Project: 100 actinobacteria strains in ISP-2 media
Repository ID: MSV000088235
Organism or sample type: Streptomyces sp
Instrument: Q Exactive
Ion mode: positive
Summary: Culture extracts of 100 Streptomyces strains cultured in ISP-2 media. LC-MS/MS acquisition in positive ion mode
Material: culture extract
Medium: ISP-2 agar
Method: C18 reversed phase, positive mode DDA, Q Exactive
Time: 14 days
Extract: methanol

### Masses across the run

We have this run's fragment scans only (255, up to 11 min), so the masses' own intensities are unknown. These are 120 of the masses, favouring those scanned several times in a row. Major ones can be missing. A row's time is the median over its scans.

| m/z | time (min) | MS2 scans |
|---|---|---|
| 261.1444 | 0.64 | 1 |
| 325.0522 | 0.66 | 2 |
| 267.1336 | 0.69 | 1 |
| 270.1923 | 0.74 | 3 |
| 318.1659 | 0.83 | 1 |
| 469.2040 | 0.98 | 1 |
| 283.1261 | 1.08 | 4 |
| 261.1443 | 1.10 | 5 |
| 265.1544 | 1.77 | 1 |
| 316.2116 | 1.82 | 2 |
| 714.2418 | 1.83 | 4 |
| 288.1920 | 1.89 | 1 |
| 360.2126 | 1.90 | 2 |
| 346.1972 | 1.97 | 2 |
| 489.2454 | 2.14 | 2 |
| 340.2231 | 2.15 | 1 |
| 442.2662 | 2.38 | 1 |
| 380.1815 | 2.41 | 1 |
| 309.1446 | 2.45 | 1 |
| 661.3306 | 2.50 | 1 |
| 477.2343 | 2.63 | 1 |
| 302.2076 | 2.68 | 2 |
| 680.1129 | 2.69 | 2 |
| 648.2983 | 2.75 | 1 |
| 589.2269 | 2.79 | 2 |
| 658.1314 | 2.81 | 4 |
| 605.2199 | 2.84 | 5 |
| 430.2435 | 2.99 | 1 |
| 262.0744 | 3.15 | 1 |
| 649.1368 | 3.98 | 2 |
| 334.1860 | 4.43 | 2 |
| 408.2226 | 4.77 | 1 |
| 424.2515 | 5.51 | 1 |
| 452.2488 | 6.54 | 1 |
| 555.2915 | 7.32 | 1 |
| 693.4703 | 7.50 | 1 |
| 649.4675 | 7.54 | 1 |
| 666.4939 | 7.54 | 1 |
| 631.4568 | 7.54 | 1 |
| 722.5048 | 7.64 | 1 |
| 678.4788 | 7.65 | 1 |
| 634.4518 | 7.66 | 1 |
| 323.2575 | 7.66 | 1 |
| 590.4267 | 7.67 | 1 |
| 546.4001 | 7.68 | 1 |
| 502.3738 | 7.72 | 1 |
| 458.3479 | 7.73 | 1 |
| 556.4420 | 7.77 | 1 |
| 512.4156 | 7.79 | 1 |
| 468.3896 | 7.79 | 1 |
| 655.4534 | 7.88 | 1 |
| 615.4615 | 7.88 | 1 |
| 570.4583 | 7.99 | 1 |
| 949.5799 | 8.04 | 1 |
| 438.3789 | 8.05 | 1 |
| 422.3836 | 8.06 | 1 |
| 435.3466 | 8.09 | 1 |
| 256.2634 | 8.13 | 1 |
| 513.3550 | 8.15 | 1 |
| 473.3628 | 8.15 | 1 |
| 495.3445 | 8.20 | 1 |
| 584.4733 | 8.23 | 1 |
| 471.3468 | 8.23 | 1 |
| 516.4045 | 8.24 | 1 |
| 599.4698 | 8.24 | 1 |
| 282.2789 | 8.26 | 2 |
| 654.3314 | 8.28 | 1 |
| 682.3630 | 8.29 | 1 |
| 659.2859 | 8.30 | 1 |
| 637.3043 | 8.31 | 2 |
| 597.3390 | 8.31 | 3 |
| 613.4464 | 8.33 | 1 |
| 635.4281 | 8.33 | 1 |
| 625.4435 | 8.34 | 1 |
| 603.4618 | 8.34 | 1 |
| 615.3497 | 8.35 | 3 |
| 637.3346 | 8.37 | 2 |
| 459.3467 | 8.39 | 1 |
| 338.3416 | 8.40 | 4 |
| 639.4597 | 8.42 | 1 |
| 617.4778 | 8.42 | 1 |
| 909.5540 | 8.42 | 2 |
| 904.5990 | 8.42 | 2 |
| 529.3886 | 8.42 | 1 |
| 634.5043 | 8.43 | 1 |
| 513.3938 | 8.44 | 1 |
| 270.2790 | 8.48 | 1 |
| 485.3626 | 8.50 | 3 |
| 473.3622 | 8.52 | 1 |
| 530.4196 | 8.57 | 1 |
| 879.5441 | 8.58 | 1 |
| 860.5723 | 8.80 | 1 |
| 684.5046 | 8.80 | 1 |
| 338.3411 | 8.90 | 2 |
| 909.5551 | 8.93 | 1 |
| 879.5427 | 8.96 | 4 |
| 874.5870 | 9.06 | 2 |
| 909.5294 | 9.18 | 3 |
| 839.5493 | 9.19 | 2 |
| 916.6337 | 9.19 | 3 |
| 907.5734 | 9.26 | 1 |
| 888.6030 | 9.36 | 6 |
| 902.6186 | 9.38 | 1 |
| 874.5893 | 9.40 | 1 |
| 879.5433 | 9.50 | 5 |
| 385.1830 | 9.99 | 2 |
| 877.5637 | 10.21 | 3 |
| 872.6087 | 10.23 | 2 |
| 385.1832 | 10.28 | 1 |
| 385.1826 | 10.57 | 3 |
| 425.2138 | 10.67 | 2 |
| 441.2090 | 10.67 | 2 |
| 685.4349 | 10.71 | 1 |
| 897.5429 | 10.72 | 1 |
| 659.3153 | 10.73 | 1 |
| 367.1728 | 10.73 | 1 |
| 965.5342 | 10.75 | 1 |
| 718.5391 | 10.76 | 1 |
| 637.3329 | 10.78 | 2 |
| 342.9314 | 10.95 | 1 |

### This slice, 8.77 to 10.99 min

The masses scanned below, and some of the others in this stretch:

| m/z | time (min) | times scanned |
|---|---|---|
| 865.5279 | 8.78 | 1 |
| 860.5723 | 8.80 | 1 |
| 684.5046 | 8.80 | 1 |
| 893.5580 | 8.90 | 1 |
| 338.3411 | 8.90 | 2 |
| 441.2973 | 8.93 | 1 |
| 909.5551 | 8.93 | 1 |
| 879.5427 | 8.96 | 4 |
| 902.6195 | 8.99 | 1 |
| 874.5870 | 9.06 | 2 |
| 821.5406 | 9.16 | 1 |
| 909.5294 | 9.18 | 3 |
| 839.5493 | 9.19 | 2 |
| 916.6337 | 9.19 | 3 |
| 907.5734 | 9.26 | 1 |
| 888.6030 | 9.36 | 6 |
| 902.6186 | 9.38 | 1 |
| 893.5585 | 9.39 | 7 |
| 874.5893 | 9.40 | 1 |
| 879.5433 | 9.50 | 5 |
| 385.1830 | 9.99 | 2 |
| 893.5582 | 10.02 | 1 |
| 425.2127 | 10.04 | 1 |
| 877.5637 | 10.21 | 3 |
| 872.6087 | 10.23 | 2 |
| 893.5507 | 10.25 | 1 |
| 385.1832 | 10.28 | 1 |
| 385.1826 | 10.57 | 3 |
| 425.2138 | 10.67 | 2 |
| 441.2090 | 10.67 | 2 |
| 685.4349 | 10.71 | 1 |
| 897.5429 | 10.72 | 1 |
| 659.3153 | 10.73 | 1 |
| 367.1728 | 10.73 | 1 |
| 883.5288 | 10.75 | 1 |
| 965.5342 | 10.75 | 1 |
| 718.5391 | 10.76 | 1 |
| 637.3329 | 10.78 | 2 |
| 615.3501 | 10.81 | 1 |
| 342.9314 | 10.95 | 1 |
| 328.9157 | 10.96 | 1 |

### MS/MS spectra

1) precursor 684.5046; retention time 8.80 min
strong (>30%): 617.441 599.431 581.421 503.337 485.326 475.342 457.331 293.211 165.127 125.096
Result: Unassigned.

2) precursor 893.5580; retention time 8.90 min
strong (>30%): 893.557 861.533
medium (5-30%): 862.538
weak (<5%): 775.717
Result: Ion C47H82NaO14+, likely [M+Na]+ of C47H82O14; structure open. This scan alone may not settle the call. Confidence 0.84.
Peak formulas, by exact mass: 893.557: C47H82NaO14+ precursor; 861.533: C46H78NaO13+ (loss of CH4O)

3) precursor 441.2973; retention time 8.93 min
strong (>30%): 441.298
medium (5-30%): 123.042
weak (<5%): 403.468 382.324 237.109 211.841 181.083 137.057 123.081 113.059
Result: Ion formula probably C26H42NaO4+. This scan alone may not settle the call. Confidence 0.84.
Candidates for C26H42O4 [M+Na]+, with the chance of each: Diisononyl phthalate, CC(C)CCCCCCOC(=O)c1ccccc1C(=O)OCCCCCCC(C)C: 19%; not listed: 81%
Peak formulas, by exact mass: 441.298: C26H42NaO4+ precursor; 237.109: C11H18NaO4+; 181.083: C8H14NaO3+; 137.057: C6H10NaO2+; 123.042: C5H8NaO2+; 113.059: C6H9O2+

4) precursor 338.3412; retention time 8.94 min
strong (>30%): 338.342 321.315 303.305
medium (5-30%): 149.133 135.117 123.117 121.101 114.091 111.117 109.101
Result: Lipid FA 22:1 amide (C22H43NO, [M+H]+), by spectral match. (fatty acid amide).
Peak formulas, by exact mass: 338.342: C22H44NO+ precursor; 321.315: C22H41O+ (loss of NH3); 303.305: C22H39+ (loss of H2O + NH3); 149.133: C11H17+; 135.117: C10H15+; 123.117: C9H15+; 121.101: C9H13+; 114.091: C6H12NO+; 111.117: C8H15+; 109.101: C8H13+

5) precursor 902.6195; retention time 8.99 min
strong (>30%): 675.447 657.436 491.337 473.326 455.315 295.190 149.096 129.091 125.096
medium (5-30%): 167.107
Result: Ion C48H88NO14+, likely [M+NH4]+ of C48H84O14; structure open. Confidence 0.98.
Peak formulas, by exact mass: 491.337: C29H47O6+; 473.326: C29H45O5+; 455.315: C29H43O4+; 295.190: C17H27O4+; 167.107: C10H15O2+; 149.096: C10H13O+; 129.091: C7H13O2+; 125.096: C8H13O+

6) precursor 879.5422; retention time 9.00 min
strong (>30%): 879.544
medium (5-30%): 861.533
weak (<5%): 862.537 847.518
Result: Ion C46H80NaO14+, likely [M+Na]+ of C46H80O14; structure open. Confidence 0.96.
Peak formulas, by exact mass: 879.544: C46H80NaO14+ precursor; 861.533: C46H78NaO13+ (loss of H2O); 847.518: C45H76NaO13+ (loss of CH4O)

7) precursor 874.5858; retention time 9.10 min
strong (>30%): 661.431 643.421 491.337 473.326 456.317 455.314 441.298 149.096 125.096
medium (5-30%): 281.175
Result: Composition C46H84NO14+; not identified further. Confidence 0.99.
Peak formulas, by exact mass: 491.337: C29H47O6+; 473.326: C29H45O5+; 455.314: C29H43O4+; 441.298: C28H41O4+; 281.175: C16H25O4+; 149.096: C10H13O+; 125.096: C8H13O+

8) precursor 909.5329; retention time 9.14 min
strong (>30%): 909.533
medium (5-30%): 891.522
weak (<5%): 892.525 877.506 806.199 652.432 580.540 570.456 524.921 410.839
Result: Ion C47H82KO14+, likely [M+K]+ of C47H82O14; structure open. Another ion of the same compound would help confirm this. Confidence 0.88.
Peak formulas, by exact mass: 909.533: C47H82KO14+ precursor; 891.522: C47H80KO13+ (loss of H2O); 877.506: C46H78KO13+ (loss of CH4O)

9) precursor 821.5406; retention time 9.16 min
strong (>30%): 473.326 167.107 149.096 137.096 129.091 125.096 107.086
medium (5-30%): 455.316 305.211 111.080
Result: Composition C46H77O12+; not identified further. Confidence 1.00.
Peak formulas, by exact mass: 473.326: C29H45O5+; 455.316: C29H43O4+; 305.211: C19H29O3+; 167.107: C10H15O2+; 149.096: C10H13O+; 137.096: C9H13O+; 129.091: C7H13O2+; 125.096: C8H13O+; 111.080: C7H11O+; 107.086: C8H11+

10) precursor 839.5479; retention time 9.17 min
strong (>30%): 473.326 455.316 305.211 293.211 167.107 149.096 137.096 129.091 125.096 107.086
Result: Composition C46H79O13+; not identified further. Confidence 0.95.
Peak formulas, by exact mass: 473.326: C29H45O5+; 455.316: C29H43O4+; 305.211: C19H29O3+; 293.211: C18H29O3+; 167.107: C10H15O2+; 149.096: C10H13O+; 137.096: C9H13O+; 129.091: C7H13O2+; 125.096: C8H13O+; 107.086: C8H11+

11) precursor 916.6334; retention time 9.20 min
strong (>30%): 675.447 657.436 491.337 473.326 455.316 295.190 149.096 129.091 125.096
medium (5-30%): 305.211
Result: Ion C49H90NO14+, likely [M+NH4]+ of C49H86O14; structure open. Confidence 0.96.
Peak formulas, by exact mass: 491.337: C29H47O6+; 473.326: C29H45O5+; 455.316: C29H43O4+; 305.211: C19H29O3+; 295.190: C17H27O4+; 149.096: C10H13O+; 129.091: C7H13O2+; 125.096: C8H13O+

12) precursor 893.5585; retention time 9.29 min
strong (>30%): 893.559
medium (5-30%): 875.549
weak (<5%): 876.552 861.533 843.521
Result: Ion C47H82NaO14+, likely [M+Na]+ of C47H82O14; structure open. Confidence 0.96.
Peak formulas, by exact mass: 893.559: C47H82NaO14+ precursor; 875.549: C47H80NaO13+ (loss of H2O); 861.533: C46H78NaO13+ (loss of CH4O)

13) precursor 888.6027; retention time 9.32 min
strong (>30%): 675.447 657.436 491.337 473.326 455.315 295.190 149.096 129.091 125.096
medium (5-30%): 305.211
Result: Ion C47H86NO14+, likely [M+NH4]+ of C47H82O14; structure open. Confidence 0.99. Class: Organooxygen compounds.
Peak formulas, by exact mass: 491.337: C29H47O6+; 473.326: C29H45O5+; 455.315: C29H43O4+; 305.211: C19H29O3+; 295.190: C17H27O4+; 149.096: C10H13O+; 129.091: C7H13O2+; 125.096: C8H13O+

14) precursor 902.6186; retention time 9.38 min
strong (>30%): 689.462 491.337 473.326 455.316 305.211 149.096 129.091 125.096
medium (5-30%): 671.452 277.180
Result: Ion C48H88NO14+, likely [M+NH4]+ of C48H84O14; structure open. Confidence 0.95.
Peak formulas, by exact mass: 491.337: C29H47O6+; 473.326: C29H45O5+; 455.316: C29H43O4+; 305.211: C19H29O3+; 277.180: C17H25O3+; 149.096: C10H13O+; 129.091: C7H13O2+; 125.096: C8H13O+

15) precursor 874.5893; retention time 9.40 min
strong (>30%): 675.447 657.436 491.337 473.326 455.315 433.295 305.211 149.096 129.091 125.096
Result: Small ions: 149.096 C10H13O+.

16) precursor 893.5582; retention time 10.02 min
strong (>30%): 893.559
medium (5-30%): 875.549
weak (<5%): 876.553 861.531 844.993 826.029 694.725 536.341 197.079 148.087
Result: Mass differences fit H2O to 875.549, CH4O to 861.531.

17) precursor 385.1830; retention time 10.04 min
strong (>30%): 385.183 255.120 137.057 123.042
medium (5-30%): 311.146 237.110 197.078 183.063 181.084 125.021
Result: Ion formula probably C17H30NaO8+. Confidence 0.60.
Peak formulas, by exact mass: 385.183: C17H30NaO8+ precursor; 311.146: C14H24NaO6+ (loss of C3H6O2); 255.120: C11H20NaO5+; 237.110: C11H18NaO4+; 197.078: C8H14NaO4+; 183.063: C7H12NaO4+; 181.084: C8H14NaO3+; 137.057: C6H10NaO2+; 125.021: C4H6NaO3+; 123.042: C5H8NaO2+

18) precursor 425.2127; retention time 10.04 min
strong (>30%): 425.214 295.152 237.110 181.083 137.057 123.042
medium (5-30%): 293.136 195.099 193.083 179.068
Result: Ion C20H34NaO8+, likely [M+Na]+ of C20H34O8; structure open. Confidence 0.85.
Peak formulas, by exact mass: 425.214: C20H34NaO8+ precursor; 295.152: C14H24NaO5+; 293.136: C14H22NaO5+; 237.110: C11H18NaO4+; 195.099: C9H16NaO3+; 193.083: C9H14NaO3+; 181.083: C8H14NaO3+; 179.068: C8H12NaO3+; 137.057: C6H10NaO2+; 123.042: C5H8NaO2+

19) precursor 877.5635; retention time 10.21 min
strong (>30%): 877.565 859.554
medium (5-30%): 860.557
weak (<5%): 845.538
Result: Ion C47H82NaO13+, likely [M+Na]+ of C47H82O13; structure open. Another ion of the same compound would help confirm this. Confidence 0.91.
Peak formulas, by exact mass: 877.565: C47H82NaO13+ precursor; 859.554: C47H80NaO12+ (loss of H2O); 845.538: C46H78NaO12+ (loss of CH4O)

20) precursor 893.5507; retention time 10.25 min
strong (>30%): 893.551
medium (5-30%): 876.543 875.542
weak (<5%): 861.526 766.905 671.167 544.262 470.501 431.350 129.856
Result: Mass differences fit H2O to 875.542, CH4O to 861.526.

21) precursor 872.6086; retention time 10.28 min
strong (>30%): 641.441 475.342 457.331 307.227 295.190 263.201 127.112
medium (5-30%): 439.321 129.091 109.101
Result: Appears at about the same time as scan 19, and together they fit one molecule, C47H82O13, as [M+Na]+ there and [M+NH4]+ here. The ion is then C47H86NO13+.
Peak formulas, by exact mass: 475.342: C29H47O5+; 457.331: C29H45O4+; 439.321: C29H43O3+; 307.227: C19H31O3+; 295.190: C17H27O4+; 263.201: C17H27O2+; 129.091: C7H13O2+; 127.112: C8H15O+; 109.101: C8H13+

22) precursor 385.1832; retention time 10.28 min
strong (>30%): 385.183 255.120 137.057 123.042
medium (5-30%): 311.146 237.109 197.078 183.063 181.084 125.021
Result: Ion formula probably C17H30NaO8+. Confidence 0.60.
Peak formulas, by exact mass: 385.183: C17H30NaO8+ precursor; 311.146: C14H24NaO6+ (loss of C3H6O2); 255.120: C11H20NaO5+; 237.109: C11H18NaO4+; 197.078: C8H14NaO4+; 183.063: C7H12NaO4+; 181.084: C8H14NaO3+; 137.057: C6H10NaO2+; 125.021: C4H6NaO3+; 123.042: C5H8NaO2+

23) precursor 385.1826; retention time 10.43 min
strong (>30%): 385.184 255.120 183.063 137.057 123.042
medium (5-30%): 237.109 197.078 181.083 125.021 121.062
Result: Ion formula probably C17H30NaO8+. Confidence 0.60.
Peak formulas, by exact mass: 385.184: C17H30NaO8+ precursor; 255.120: C11H20NaO5+; 237.109: C11H18NaO4+; 197.078: C8H14NaO4+; 183.063: C7H12NaO4+; 181.083: C8H14NaO3+; 137.057: C6H10NaO2+; 125.021: C4H6NaO3+; 123.042: C5H8NaO2+; 121.062: C6H10NaO+

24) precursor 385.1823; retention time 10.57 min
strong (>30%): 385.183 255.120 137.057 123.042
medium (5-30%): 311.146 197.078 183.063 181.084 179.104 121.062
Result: Ion formula probably C17H30NaO8+. Confidence 0.60.
Peak formulas, by exact mass: 385.183: C17H30NaO8+ precursor; 311.146: C14H24NaO6+ (loss of C3H6O2); 255.120: C11H20NaO5+; 197.078: C8H14NaO4+; 183.063: C7H12NaO4+; 181.084: C8H14NaO3+; 179.104: C9H16NaO2+; 137.057: C6H10NaO2+; 123.042: C5H8NaO2+; 121.062: C6H10NaO+

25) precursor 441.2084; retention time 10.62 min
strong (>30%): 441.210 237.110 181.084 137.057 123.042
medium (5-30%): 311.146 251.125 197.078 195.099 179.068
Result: Ion C20H34NaO9+, likely [M+Na]+ of C20H34O9; structure open. Confidence 0.85.
Peak formulas, by exact mass: 441.210: C20H34NaO9+ precursor; 311.146: C14H24NaO6+; 251.125: C12H20NaO4+; 237.110: C11H18NaO4+; 197.078: C8H14NaO4+; 195.099: C9H16NaO3+; 181.084: C8H14NaO3+; 179.068: C8H12NaO3+; 137.057: C6H10NaO2+; 123.042: C5H8NaO2+

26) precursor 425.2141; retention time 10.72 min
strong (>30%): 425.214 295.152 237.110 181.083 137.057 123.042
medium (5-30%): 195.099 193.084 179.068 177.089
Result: Ion C20H34NaO8+, likely [M+Na]+ of C20H34O8; structure open. Confidence 0.91.
Peak formulas, by exact mass: 425.214: C20H34NaO8+ precursor; 295.152: C14H24NaO5+; 237.110: C11H18NaO4+; 195.099: C9H16NaO3+; 193.084: C9H14NaO3+; 181.083: C8H14NaO3+; 179.068: C8H12NaO3+; 177.089: C9H14NaO2+; 137.057: C6H10NaO2+; 123.042: C5H8NaO2+

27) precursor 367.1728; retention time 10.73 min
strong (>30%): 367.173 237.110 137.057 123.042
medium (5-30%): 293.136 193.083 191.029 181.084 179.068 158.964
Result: Ion C17H28NaO7+, likely [M+Na]+ of C17H28O7; structure open. Confidence 0.83.
Peak formulas, by exact mass: 367.173: C17H28NaO7+ precursor; 293.136: C14H22NaO5+ (loss of C3H6O2); 237.110: C11H18NaO4+; 193.083: C9H14NaO3+; 181.084: C8H14NaO3+; 179.068: C8H12NaO3+; 137.057: C6H10NaO2+; 123.042: C5H8NaO2+

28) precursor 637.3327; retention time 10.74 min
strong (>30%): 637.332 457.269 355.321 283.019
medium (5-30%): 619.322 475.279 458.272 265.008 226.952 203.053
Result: Ion C28H55NaO12P+, likely [M+Na]+ of C28H55O12P; structure open. Confidence 0.98. Class: Glycerophospholipids.
Peak formulas, by exact mass: 637.332: C28H55NaO12P+ precursor; 619.322: C28H53NaO11P+ (loss of H2O); 475.279: C22H45NaO7P+; 457.269: C22H43NaO6P+; 355.321: C22H43O3+; 283.019: C6H13NaO9P+; 265.008: C6H11NaO8P+; 203.053: C6H12NaO6+

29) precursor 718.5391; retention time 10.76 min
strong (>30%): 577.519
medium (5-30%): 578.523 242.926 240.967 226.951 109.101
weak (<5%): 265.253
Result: Level 3: PE 34:1 | C39H76NO8P | [M+H]+.
Peak formulas, by exact mass: 577.519: C37H69O4+; 265.253: C18H33O+; 109.101: C8H13+

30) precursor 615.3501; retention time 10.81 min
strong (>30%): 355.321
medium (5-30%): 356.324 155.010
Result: Elutes with scan 28, and the two masses fit one molecule, C28H55O12P, as [M+Na]+ there and [M+H]+ here. Likely the lipid LPI 19:0 (C28H55O12P, [M+H]+). Confidence 0.88.
Peak formulas, by exact mass: 355.321: C22H43O3+; 155.010: C3H8O5P+

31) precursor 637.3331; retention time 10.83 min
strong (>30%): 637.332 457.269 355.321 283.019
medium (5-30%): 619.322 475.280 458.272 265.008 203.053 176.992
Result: Elutes with scan 30, and together they fit one molecule, C28H55O12P, as [M+H]+ there and [M+Na]+ here. The ion is then C28H55NaO12P+.
Peak formulas, by exact mass: 637.332: C28H55NaO12P+ precursor; 619.322: C28H53NaO11P+ (loss of H2O); 475.280: C22H45NaO7P+; 457.269: C22H43NaO6P+; 355.321: C22H43O3+; 283.019: C6H13NaO9P+; 265.008: C6H11NaO8P+; 203.053: C6H12NaO6+; 176.992: C3H7NaO5P+

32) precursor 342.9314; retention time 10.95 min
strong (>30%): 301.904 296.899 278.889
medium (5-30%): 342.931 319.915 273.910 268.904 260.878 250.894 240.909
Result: Reads as inorganic or metal-containing ion. Confidence 0.80.

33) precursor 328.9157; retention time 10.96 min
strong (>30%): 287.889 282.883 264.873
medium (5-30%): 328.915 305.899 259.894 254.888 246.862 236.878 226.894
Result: Reads as inorganic or metal-containing ion. Confidence 0.80.

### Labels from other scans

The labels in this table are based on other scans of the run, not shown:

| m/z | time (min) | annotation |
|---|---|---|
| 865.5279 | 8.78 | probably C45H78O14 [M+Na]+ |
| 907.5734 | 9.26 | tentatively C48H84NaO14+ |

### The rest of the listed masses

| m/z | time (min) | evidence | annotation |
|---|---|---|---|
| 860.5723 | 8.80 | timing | probably [M+NH4]+ of the molecule that gives 865.5279 (C45H78O14) |
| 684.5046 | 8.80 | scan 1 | unknown |
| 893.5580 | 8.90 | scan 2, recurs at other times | probably C47H82O14 [M+Na]+ (perhaps background, or a peak's tail) |
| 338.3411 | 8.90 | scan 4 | putatively FA 22:1 amide, C22H43NO [M+H]+, usually a lab contaminant |
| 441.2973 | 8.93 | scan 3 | tentatively C26H42NaO4+ |
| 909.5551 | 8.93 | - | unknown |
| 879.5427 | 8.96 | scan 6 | probably C46H80O14 [M+Na]+ |
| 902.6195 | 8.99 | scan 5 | probably C48H84O14 [M+NH4]+ |
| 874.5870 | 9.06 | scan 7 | C46H84NO14+ |
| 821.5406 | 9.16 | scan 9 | C46H77O12+ |
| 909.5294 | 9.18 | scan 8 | probably C47H82O14 [M+K]+ |
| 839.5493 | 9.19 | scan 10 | C46H79O13+ |
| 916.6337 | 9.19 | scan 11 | probably C49H86O14 [M+NH4]+ |
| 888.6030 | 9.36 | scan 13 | probably C47H82O14 [M+NH4]+ |
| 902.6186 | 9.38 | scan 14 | probably C48H84O14 [M+NH4]+ |
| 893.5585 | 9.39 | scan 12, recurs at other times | probably C47H82O14 [M+Na]+ (perhaps background, or a peak's tail) |
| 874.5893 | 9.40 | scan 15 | unknown |
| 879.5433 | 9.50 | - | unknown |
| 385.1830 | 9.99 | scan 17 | tentatively C17H30NaO8+ |
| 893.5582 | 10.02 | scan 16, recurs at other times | unknown (perhaps background, or a peak's tail) |
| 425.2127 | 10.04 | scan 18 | probably C20H34O8 [M+Na]+ |
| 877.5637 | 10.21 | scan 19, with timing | probably [M+Na]+ of the molecule that gives 872.6087 (C47H82O13) |
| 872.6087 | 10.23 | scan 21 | probably C47H82O13 [M+NH4]+ |
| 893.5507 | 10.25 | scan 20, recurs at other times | unknown (perhaps background, or a peak's tail) |
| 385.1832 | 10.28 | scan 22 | tentatively C17H30NaO8+ |
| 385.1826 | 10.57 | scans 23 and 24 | tentatively C17H30NaO8+ |
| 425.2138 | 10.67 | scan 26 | probably C20H34O8 [M+Na]+ |
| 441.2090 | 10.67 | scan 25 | probably C20H34O9 [M+Na]+ |
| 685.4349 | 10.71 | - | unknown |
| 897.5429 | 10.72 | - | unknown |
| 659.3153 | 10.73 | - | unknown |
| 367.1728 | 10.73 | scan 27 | probably C17H28O7 [M+Na]+ |
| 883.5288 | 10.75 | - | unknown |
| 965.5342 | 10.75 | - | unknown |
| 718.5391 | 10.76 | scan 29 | PE 34:1, C39H76NO8P [M+H]+ |
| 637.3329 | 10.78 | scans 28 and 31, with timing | probably [M+Na]+ of the molecule that gives 615.3501 (likely LPI 19:0) |
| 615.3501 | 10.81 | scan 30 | likely LPI 19:0, C28H55O12P [M+H]+ |
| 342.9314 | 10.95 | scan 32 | probably an inorganic or metal-containing ion |
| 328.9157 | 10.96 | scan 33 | probably an inorganic or metal-containing ion |

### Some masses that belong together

- At 8.78 min, 2 masses probably come from one molecule, C45H78O14: 865.5279 [M+Na]+ and 860.5723 [M+NH4]+.
- At 10.23 min, 2 masses probably come from one molecule, C47H82O13: 872.6087 [M+NH4]+ and 877.5637 [M+Na]+.
- At 10.81 min, 2 masses probably come from one molecule, likely LPI 19:0 (C28H55O12P): 615.3501 [M+H]+ and 637.3329 [M+Na]+.